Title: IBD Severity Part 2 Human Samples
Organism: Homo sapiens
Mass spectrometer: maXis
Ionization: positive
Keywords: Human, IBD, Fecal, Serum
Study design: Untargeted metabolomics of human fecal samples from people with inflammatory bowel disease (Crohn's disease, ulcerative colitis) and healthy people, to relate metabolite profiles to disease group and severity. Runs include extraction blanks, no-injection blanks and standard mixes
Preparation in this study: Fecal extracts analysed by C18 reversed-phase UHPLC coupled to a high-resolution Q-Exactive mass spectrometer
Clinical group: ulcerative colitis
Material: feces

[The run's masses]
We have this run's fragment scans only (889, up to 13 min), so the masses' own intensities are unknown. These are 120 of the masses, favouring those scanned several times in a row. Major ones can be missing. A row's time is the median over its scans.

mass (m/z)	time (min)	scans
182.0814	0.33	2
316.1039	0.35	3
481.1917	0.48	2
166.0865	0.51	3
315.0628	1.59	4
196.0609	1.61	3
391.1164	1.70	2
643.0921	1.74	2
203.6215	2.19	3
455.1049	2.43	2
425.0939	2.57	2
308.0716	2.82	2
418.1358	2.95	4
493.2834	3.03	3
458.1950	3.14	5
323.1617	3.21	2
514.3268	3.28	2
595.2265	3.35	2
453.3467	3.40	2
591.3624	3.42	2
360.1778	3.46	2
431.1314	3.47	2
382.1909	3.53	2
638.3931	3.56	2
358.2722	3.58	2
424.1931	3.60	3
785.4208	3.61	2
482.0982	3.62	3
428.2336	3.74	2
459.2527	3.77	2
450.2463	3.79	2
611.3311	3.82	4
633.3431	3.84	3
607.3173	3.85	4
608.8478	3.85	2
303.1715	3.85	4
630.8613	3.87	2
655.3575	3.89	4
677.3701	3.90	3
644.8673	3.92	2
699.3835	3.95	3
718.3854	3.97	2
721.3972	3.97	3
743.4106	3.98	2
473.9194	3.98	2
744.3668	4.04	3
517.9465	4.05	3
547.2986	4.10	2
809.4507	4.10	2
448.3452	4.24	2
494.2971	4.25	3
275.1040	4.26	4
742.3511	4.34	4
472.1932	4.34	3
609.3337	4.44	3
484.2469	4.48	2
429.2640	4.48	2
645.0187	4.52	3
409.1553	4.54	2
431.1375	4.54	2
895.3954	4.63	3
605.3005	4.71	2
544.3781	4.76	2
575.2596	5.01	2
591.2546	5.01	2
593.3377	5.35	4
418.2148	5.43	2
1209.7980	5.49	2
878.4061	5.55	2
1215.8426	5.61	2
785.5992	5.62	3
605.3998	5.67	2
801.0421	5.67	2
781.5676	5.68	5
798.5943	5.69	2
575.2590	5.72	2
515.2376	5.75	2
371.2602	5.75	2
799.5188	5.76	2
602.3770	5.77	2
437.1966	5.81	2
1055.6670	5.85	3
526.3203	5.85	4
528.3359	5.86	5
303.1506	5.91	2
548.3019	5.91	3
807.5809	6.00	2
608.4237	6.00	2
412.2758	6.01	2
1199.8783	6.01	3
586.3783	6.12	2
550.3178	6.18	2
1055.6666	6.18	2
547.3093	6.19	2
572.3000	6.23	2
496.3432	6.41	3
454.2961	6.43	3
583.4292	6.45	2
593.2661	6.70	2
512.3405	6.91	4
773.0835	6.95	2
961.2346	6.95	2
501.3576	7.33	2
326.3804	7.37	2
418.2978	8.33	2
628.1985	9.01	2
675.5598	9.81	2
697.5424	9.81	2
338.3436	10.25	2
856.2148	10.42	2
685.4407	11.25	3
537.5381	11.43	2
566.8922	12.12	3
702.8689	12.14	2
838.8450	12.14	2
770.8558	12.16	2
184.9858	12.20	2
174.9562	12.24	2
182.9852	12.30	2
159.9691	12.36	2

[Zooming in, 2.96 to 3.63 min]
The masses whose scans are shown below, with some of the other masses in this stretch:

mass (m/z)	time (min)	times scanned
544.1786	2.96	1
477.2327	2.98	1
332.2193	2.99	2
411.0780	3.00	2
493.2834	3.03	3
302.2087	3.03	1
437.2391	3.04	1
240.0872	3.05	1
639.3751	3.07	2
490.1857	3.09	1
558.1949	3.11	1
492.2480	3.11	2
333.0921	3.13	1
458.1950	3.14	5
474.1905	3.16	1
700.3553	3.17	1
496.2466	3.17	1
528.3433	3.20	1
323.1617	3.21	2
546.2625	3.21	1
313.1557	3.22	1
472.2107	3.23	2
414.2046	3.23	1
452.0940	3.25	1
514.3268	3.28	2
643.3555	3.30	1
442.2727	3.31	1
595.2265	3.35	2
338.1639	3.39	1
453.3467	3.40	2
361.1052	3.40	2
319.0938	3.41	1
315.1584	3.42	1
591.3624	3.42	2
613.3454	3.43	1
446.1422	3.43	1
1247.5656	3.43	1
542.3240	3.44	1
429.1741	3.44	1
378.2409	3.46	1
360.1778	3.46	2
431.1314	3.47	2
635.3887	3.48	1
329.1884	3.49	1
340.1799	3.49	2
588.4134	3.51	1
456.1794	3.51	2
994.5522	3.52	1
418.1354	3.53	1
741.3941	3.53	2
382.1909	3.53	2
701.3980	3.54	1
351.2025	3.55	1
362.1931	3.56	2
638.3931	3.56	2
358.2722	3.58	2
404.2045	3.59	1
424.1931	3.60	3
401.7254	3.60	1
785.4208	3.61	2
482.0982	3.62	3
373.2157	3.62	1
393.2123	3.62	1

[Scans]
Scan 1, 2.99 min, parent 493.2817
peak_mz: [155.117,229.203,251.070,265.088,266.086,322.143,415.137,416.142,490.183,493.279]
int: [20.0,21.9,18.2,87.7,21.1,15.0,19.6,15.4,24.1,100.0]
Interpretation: Tentatively O=C1C2c3cc(ccc3OC2c2ccc(O)cc2)C2CC(O)=NCCCN1CCCCNCCCN2 or a related isomer (C28H36N4O4, [M+H]+). This scan alone may not settle the call. Confidence 0.51.
Fragment ions:
- 493.279 precursor
- 322.143 C20H20NO3+
- 265.088 C20H11N+•
- 251.070 C16H11O3+
- 155.117 C8H15N2O+
Ranked candidates for C28H36N4O4 [M+H]+:
- O=C1C2c3cc(ccc3OC2c2ccc(O)cc2)C2CC(O)=NCCCN1CCCCNCCCN2 0.28
- O=C1CC2NCCCNCCCCN(CCCN1)C(=O)C=Cc1ccc(O)c(c1)Oc1ccc2cc1 0.10
- O=C1CC2NCCCNCCCCN(CCCN1)C(=O)C1c3c(cccc32)OC1c1ccc(O)cc1 0.09
- O=C1CC2NCCCCNCCCN(CCCN1)C(=O)C1c3cc2ccc3OC1c1ccc(O)cc1 0.05
- other 0.48

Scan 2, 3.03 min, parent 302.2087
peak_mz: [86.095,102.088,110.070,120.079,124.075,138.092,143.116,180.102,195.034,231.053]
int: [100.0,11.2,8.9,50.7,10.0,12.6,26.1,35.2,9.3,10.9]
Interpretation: C14H28N3O4+; most likely C14H27N3O4 as [M+H]+. No structure assigned. This scan alone may not settle the call. Confidence 0.91.
Fragment ions:
- 143.116 C7H15N2O+
- 124.075 C7H10NO+
- 120.079 C8H10N+
- 110.070 C5H8N3+
- 86.095 C5H12N+

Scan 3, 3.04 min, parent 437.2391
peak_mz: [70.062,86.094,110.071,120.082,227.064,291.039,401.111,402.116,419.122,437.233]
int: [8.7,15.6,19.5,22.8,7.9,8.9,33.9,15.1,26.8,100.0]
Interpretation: Not annotated.

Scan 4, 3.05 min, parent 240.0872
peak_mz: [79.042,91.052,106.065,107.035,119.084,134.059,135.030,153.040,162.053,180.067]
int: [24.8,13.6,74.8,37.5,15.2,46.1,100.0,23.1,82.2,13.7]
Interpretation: C11H14NO5+; most likely C11H13NO5 as [M+H]+. No structure assigned. Confidence 0.97. Class: Carboxylic acids and derivatives.
Fragment ions:
- 162.053 C9H8NO2+ (C2H6O3 lost)
- 153.040 C7H7NO3+•
- 135.030 C7H5NO2+•
- 134.059 C8H8NO+
- 119.084 C9H11+
- 107.035 C6H5NO+•
- 106.065 C7H8N+
- 79.042 C5H5N+•

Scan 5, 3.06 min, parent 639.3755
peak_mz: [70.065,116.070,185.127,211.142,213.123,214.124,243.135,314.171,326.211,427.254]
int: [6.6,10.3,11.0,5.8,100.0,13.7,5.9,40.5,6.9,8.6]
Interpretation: C30H51N6O9+; most likely C30H50N6O9 as [M+H]+. No structure assigned. Confidence 0.81. Class: Polypeptides.
Fragment ions:
- 326.211 C21H28NO2+
- 213.123 C10H17N2O3+
- 211.142 C11H19N2O2+
- 185.127 C9H17N2O2+
- 116.070 C5H10NO2+
- 70.065 C4H8N+

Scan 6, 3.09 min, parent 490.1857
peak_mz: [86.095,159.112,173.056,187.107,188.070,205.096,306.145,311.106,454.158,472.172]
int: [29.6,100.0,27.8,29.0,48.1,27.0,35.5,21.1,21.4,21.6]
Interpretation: Losses from the precursor: H2O to 472.172, 2 H2O to 454.158. Fragments with one fitting formula: 86.095 C5H12N+. Formula candidates: C23H28N3O9+ 0.22.

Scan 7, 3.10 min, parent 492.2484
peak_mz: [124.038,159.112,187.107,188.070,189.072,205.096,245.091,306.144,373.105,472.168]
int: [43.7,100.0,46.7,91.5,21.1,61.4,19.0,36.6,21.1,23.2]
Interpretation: C23H34N5O7+; most likely C23H33N5O7 as [M+H]+. No structure assigned. Confidence 0.92.
Fragment ions:
- 306.144 C15H20N3O4+
- 245.091 C13H13N2O3+
- 205.096 C11H13N2O2+
- 188.070 C11H10NO2+
- 187.107 C8H15N2O3+
- 159.112 C7H15N2O2+
- 124.038 C6H6NO2+
Ranked candidates for C23H33N5O7 [M+H]+:
- CC(C)C(NC(=O)C(N)CO)C(=O)NC(C(=O)NC(Cc1c[nH]c2ccccc12)C(=O)O)C(C)O (in silico) 0.21
- other 0.79

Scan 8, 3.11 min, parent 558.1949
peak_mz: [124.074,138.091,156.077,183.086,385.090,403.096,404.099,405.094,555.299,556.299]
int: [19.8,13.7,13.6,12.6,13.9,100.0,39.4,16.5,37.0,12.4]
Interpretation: Fragments with one fitting formula: 138.091 C8H12NO+.

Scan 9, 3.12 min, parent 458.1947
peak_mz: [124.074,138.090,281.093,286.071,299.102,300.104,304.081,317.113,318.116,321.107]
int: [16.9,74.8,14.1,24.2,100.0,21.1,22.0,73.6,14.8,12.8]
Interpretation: Best ion formula, uncertain: C23H28N3O7+. Confidence 0.82.
Fragment ions:
- 321.107 C15H17N2O6+
- 317.113 C16H17N2O5+
- 304.081 C15H14NO6+
- 299.102 C16H15N2O4+
- 286.071 C15H12NO5+
- 281.093 C21H13O+
- 138.090 C8H12NO+
- 124.074 C7H10NO+

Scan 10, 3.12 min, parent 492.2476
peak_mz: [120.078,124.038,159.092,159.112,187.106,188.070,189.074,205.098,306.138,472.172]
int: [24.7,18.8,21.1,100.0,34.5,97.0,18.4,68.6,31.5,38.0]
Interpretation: Best ion formula, uncertain: C23H34N5O7+. Confidence 0.57.
Fragment ions:
- 306.138 C10H20N5O6+
- 188.070 C11H10NO2+
- 159.112 C7H15N2O2+
- 124.038 C6H6NO2+
Ranked candidates for C23H33N5O7 [M+H]+:
- CC(C)C(NC(=O)C(N)CO)C(=O)NC(CCO)C(=O)NC(Cc1c[nH]c2ccccc12)C(=O)O (in silico) 0.06
- CC(C)C(NC(=O)C(N)CO)C(=O)NC(C(=O)NC(Cc1c[nH]c2ccccc12)C(=O)O)C(C)O (in silico) 0.04
- other 0.90

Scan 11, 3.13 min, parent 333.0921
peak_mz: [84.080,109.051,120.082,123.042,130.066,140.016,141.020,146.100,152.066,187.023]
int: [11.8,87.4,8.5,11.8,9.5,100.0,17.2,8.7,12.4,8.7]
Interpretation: Best ion formula, uncertain: C16H17N2O4S+. Confidence 0.54.
Fragment ions:
- 140.016 C6H6NOS+
- 123.042 C7H7O2+
- 109.051 C6H7NO+•
- 84.080 C5H10N+

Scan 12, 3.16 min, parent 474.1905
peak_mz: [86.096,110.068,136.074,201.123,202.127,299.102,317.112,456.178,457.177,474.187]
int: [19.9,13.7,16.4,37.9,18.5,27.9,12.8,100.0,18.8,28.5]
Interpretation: Fragments with one fitting formula: 86.096 C5H12N+.

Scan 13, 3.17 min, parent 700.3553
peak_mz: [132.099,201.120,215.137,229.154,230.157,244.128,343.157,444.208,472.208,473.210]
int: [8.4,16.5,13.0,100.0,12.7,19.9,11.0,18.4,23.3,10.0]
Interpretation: Not annotated.

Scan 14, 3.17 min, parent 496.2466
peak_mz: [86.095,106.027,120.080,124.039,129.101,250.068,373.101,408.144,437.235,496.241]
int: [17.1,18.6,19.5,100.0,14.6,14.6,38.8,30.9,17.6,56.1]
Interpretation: Fragments with one fitting formula: 120.080 C8H10N+.

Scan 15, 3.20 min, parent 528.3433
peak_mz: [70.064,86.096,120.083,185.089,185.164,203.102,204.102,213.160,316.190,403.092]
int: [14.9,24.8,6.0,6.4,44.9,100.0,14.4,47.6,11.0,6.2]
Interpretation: Best ion formula, uncertain: C25H46N5O7+. Confidence 0.77.
Fragment ions:
- 213.160 C11H21N2O2+
- 203.102 C8H15N2O4+
- 185.164 C10H21N2O+
- 86.096 C5H12N+
- 70.064 C4H8N+
Ranked candidates for C25H45N5O7 [M+H]+:
- CC(C)CC(NC(=O)C(N)C(C)C)C(=O)NC(CC(C)C)C(=O)N1CCCC1C(=O)NC(CO)C(=O)O 0.11
- other 0.89

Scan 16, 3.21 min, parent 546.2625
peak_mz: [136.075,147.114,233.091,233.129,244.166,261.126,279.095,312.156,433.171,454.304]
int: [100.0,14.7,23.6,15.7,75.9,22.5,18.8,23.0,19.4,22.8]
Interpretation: Unassigned.

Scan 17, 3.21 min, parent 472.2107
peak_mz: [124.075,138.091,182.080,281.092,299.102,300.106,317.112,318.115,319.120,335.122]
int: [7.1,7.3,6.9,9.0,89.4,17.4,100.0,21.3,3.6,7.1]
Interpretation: Best ion formula, uncertain: C24H30N3O7+. Confidence 0.51.
Fragment ions:
- 335.122 C16H19N2O6+
- 317.112 C16H17N2O5+
- 299.102 C16H15N2O4+
- 281.092 C16H13N2O3+
- 182.080 C9H12NO3+
- 138.091 C8H12NO+
- 124.075 C7H10NO+

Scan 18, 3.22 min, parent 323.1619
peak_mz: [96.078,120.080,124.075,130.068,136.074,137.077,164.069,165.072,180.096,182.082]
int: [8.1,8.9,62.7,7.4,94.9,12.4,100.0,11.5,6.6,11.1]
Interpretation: Composition C16H23N2O5+; not identified further. Confidence 0.98.
Fragment ions:
- 164.069 C9H10NO2+
- 136.074 C8H10NO+
- 124.075 C7H10NO+
- 120.080 C8H10N+

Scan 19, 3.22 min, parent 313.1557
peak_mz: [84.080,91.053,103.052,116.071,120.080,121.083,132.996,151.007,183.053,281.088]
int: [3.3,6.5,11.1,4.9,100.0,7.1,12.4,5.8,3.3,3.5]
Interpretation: Likely Phe-Phe, NC(Cc1ccccc1)C(=O)NC(Cc1ccccc1)C(=O)O or a close isomer (C18H20N2O3, [M+H]+). Confidence 0.86. Class: Carboxylic acids and derivatives.
Fragment ions:
- 120.080 C8H10N+
- 116.071 C5H10NO2+
- 91.053 C7H7+

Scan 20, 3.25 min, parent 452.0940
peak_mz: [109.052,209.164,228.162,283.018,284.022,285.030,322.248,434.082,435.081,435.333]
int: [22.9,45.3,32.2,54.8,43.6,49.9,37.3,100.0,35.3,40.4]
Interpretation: No confident match or formula.

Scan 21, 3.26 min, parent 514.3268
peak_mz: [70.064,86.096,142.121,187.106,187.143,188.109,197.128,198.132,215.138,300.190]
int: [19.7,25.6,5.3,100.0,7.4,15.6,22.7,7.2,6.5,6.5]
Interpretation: Best ion formula, uncertain: C24H44N5O7+. Confidence 0.67.
Fragment ions:
- 300.190 C14H26N3O4+
- 215.138 C10H19N2O3+
- 197.128 C10H17N2O2+
- 187.143 C9H19N2O2+
- 187.106 C8H15N2O3+
- 142.121 C8H16NO+
- 86.096 C5H12N+
- 70.064 C4H8N+

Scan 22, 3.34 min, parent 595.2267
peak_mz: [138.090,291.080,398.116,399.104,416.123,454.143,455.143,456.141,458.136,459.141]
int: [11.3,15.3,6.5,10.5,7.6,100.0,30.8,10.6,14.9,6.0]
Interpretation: Level 4: C32H32F2N2O7 | [M+H]+.
Fragment ions:
- 454.143 C25H22F2NO5+
- 416.123 C29H16F2N+
- 138.090 C8H12NO+

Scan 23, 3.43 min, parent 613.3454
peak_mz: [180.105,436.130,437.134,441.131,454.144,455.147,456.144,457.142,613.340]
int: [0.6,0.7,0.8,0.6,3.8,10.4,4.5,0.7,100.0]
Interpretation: Composition C26H54NaO14+; not identified further. Another ion of the same compound would help confirm this.

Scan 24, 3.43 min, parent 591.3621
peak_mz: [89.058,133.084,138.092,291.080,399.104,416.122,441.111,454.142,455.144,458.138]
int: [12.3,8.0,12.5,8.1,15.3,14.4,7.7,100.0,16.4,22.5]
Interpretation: Composition C26H55O14+; not identified further. This scan alone may not settle the call. Some main peaks are unassigned, so the spectrum may be mixed.

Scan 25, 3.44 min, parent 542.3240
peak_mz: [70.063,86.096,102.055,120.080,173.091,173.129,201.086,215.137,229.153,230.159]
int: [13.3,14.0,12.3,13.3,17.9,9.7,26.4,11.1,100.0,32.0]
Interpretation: C25H44N5O8+; most likely C25H43N5O8 as [M+H]+. No structure assigned. Confidence 0.90.
Fragment ions:
- 229.153 C11H21N2O3+
- 215.137 C10H19N2O3+
- 201.086 C8H13N2O4+
- 173.091 C7H13N2O3+
- 120.080 C8H10N+
- 102.055 C4H8NO2+
- 86.096 C5H12N+

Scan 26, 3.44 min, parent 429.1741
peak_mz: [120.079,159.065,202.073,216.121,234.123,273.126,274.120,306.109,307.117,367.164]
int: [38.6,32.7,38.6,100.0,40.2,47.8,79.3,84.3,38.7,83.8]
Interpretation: Unknown.

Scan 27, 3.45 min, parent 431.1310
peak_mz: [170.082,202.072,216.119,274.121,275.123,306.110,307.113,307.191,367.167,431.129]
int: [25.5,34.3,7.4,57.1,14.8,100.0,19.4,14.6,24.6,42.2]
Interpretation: Best ion formula, uncertain: C22H19N6O2S+. Confidence 0.57.
Fragment ions:
- 431.129 precursor
- 367.167 C22H19N6+ (O2S lost)
- 306.110 C17H14N4O2+•
- 274.121 C19H16NO+
- 202.072 C9H8N5O+
- 170.082 C11H10N2+•
Ranked candidates for C22H18N6O2S [M+H]+:
- O=S(=O)(Nc1ccccn1)c1ccc(N=Nc2ccc(Nc3ccncc3)cc2)cc1 (in silico) 0.16
- other 0.84

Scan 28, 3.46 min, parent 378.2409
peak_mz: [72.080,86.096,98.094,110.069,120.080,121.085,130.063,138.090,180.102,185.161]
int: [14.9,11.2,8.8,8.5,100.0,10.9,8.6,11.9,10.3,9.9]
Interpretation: C20H32N3O4+; most likely C20H31N3O4 as [M+H]+. No structure assigned. Confidence 0.96.
Fragment ions:
- 138.090 C8H12NO+
- 120.080 C8H10N+
- 86.096 C5H12N+
- 72.080 C4H10N+
Ranked candidates for C20H31N3O4 [M+H]+:
- Val-Phe-Ile, CCC(C)C(NC(=O)C(Cc1ccccc1)NC(=O)C(N)C(C)C)C(=O)O 0.05
- Phe-Val-Ile, CCC(C)C(NC(=O)C(NC(=O)C(N)Cc1ccccc1)C(C)C)C(=O)O 0.04
- Val-Phe-Leu, CC(C)CC(NC(=O)C(Cc1ccccc1)NC(=O)C(N)C(C)C)C(=O)O 0.04
- Phe-Val-Leu, CC(C)CC(NC(=O)C(NC(=O)C(N)Cc1ccccc1)C(C)C)C(=O)O 0.04
- Leu-Val-Phe, CC(C)CC(N)C(=O)NC(C(=O)NC(Cc1ccccc1)C(=O)O)C(C)C 0.04
- other 0.79

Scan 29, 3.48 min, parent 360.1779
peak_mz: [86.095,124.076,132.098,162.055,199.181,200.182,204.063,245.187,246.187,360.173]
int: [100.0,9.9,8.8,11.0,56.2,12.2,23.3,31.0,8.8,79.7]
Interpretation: Fragments with one fitting formula: 124.076 C7H10NO+, 86.095 C5H12N+.

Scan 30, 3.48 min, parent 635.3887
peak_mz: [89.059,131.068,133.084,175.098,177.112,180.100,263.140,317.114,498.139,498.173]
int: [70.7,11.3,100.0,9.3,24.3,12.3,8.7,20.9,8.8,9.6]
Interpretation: [M+H]+ of C28H58O15, probably HO-PEG14-OH, OCCOCCOCCOCCOCCOCCOCCOCCOCCOCCOCCOCCOCCOCCO. Confidence 0.85. Class: Organooxygen compounds.
Fragment ions:
- 263.140 C19H19O+
- 177.112 C8H17O4+ (*CCOCCOCCOCCO)
- 133.084 C6H13O3+ (*CCOCCOCCO)
- 131.068 C6H11O3+
- 89.059 C4H9O2+ (*CCOCCO)
Ranked candidates for C28H58O15 [M+H]+:
- HO-PEG14-OH, OCCOCCOCCOCCOCCOCCOCCOCCOCCOCCOCCOCCOCCOCCO 0.85
- other 0.15

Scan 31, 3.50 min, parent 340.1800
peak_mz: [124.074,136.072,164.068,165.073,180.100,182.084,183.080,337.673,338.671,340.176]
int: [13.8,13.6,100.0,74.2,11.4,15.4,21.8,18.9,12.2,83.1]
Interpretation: Formula candidates: C14H30NO6S+ 0.10.

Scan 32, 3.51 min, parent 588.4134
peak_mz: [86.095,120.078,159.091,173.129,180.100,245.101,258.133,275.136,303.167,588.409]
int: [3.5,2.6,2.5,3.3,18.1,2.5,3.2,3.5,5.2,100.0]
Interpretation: Fragments with one fitting formula: 86.095 C5H12N+.

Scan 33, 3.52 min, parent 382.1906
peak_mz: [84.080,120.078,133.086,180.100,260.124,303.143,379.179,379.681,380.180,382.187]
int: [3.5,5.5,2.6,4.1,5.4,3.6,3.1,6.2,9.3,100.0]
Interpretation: Fragments with one fitting formula: 133.086 C6H13O3+, 84.080 C5H10N+.

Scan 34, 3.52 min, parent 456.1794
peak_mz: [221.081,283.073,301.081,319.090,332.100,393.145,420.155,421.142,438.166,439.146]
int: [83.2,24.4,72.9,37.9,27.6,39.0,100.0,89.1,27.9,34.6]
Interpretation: Losses from the precursor: NH3 to 439.146, 2 H2O to 420.155.

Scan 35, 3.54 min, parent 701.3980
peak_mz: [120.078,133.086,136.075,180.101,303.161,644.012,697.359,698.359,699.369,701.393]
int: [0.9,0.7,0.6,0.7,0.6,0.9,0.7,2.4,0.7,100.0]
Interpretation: Composition C30H62NaO16+; not identified further. Another ion of the same compound would help confirm this.

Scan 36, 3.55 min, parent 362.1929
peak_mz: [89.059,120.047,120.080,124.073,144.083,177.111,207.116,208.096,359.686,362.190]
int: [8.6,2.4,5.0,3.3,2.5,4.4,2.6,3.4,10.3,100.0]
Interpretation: Fragments with one fitting formula: 120.080 C8H10N+, 89.059 C4H9O2+.

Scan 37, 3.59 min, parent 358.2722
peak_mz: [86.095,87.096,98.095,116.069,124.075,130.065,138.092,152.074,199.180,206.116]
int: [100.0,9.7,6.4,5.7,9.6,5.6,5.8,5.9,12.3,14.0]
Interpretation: C18H36N3O4+; most likely C18H35N3O4 as [M+H]+. No structure assigned. Confidence 0.92.
Fragment ions:
- 199.180 C11H23N2O+
- 130.065 C9H8N+
- 124.075 C7H10NO+
- 116.069 C5H10NO2+
- 86.095 C5H12N+

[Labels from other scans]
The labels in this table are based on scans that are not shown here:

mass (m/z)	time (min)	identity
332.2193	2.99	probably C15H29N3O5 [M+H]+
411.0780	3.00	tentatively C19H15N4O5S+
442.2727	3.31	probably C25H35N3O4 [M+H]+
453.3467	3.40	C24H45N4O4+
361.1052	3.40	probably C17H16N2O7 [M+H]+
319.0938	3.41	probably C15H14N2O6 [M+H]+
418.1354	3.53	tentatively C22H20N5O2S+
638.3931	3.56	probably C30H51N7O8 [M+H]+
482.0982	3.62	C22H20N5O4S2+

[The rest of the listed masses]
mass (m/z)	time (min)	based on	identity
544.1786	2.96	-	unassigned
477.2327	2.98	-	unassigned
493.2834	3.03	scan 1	tentatively O=C1C2c3cc(ccc3OC2c2ccc(O)cc2)C2CC(O)=NCCCN1CCCCNCCCN2 or an isomer, C28H36N4O4 [M+H]+
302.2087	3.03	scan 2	probably C14H27N3O4 [M+H]+
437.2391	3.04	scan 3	unassigned
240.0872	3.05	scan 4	probably C11H13NO5 [M+H]+
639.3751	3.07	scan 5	probably C30H50N6O9 [M+H]+
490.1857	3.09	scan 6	unassigned
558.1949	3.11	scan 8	unassigned
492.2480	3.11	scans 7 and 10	probably C23H33N5O7 [M+H]+
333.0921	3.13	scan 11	tentatively C16H17N2O4S+
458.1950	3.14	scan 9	tentatively C23H28N3O7+
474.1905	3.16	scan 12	unassigned
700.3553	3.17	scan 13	unassigned
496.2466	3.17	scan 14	unassigned
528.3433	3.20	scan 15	tentatively C25H46N5O7+
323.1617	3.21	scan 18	C16H23N2O5+
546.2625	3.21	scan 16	unassigned
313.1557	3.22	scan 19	likely Phe-Phe or an isomer, C18H20N2O3 [M+H]+
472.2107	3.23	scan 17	tentatively C24H30N3O7+
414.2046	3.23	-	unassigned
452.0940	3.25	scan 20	unassigned
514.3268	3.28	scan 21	tentatively C24H44N5O7+
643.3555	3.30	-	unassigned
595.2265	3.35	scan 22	probably C32H32F2N2O7 [M+H]+
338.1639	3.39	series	probably a PEG-type polymer or detergent, one of a series with steps of C2H4O
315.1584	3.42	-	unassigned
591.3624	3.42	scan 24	probably C26H55O14+ (the spectrum may be mixed)
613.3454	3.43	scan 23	probably C26H54NaO14+
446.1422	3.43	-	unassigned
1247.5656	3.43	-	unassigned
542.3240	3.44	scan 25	probably C25H43N5O8 [M+H]+
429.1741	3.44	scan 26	unassigned
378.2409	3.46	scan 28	probably C20H31N3O4 [M+H]+
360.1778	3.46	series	probably a PEG-type polymer or detergent, one of a series with steps of C2H4O
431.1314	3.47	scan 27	tentatively C22H19N6O2S+
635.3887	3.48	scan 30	likely HO-PEG14-OH, C28H58O15 [M+H]+, usually a lab contaminant
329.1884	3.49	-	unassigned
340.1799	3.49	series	probably a PEG-type polymer or detergent, one of a series with steps of C2H4O
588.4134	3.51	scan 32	unassigned
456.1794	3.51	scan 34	unassigned
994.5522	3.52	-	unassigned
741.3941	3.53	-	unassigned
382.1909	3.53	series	probably a PEG-type polymer or detergent, one of a series with steps of C2H4O
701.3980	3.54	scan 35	probably C30H62NaO16+
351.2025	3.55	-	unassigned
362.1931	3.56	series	probably a PEG-type polymer or detergent, one of a series with steps of C2H4O
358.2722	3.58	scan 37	probably C18H35N3O4 [M+H]+
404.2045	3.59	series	probably a PEG-type polymer or detergent, one of a series with steps of C2H4O
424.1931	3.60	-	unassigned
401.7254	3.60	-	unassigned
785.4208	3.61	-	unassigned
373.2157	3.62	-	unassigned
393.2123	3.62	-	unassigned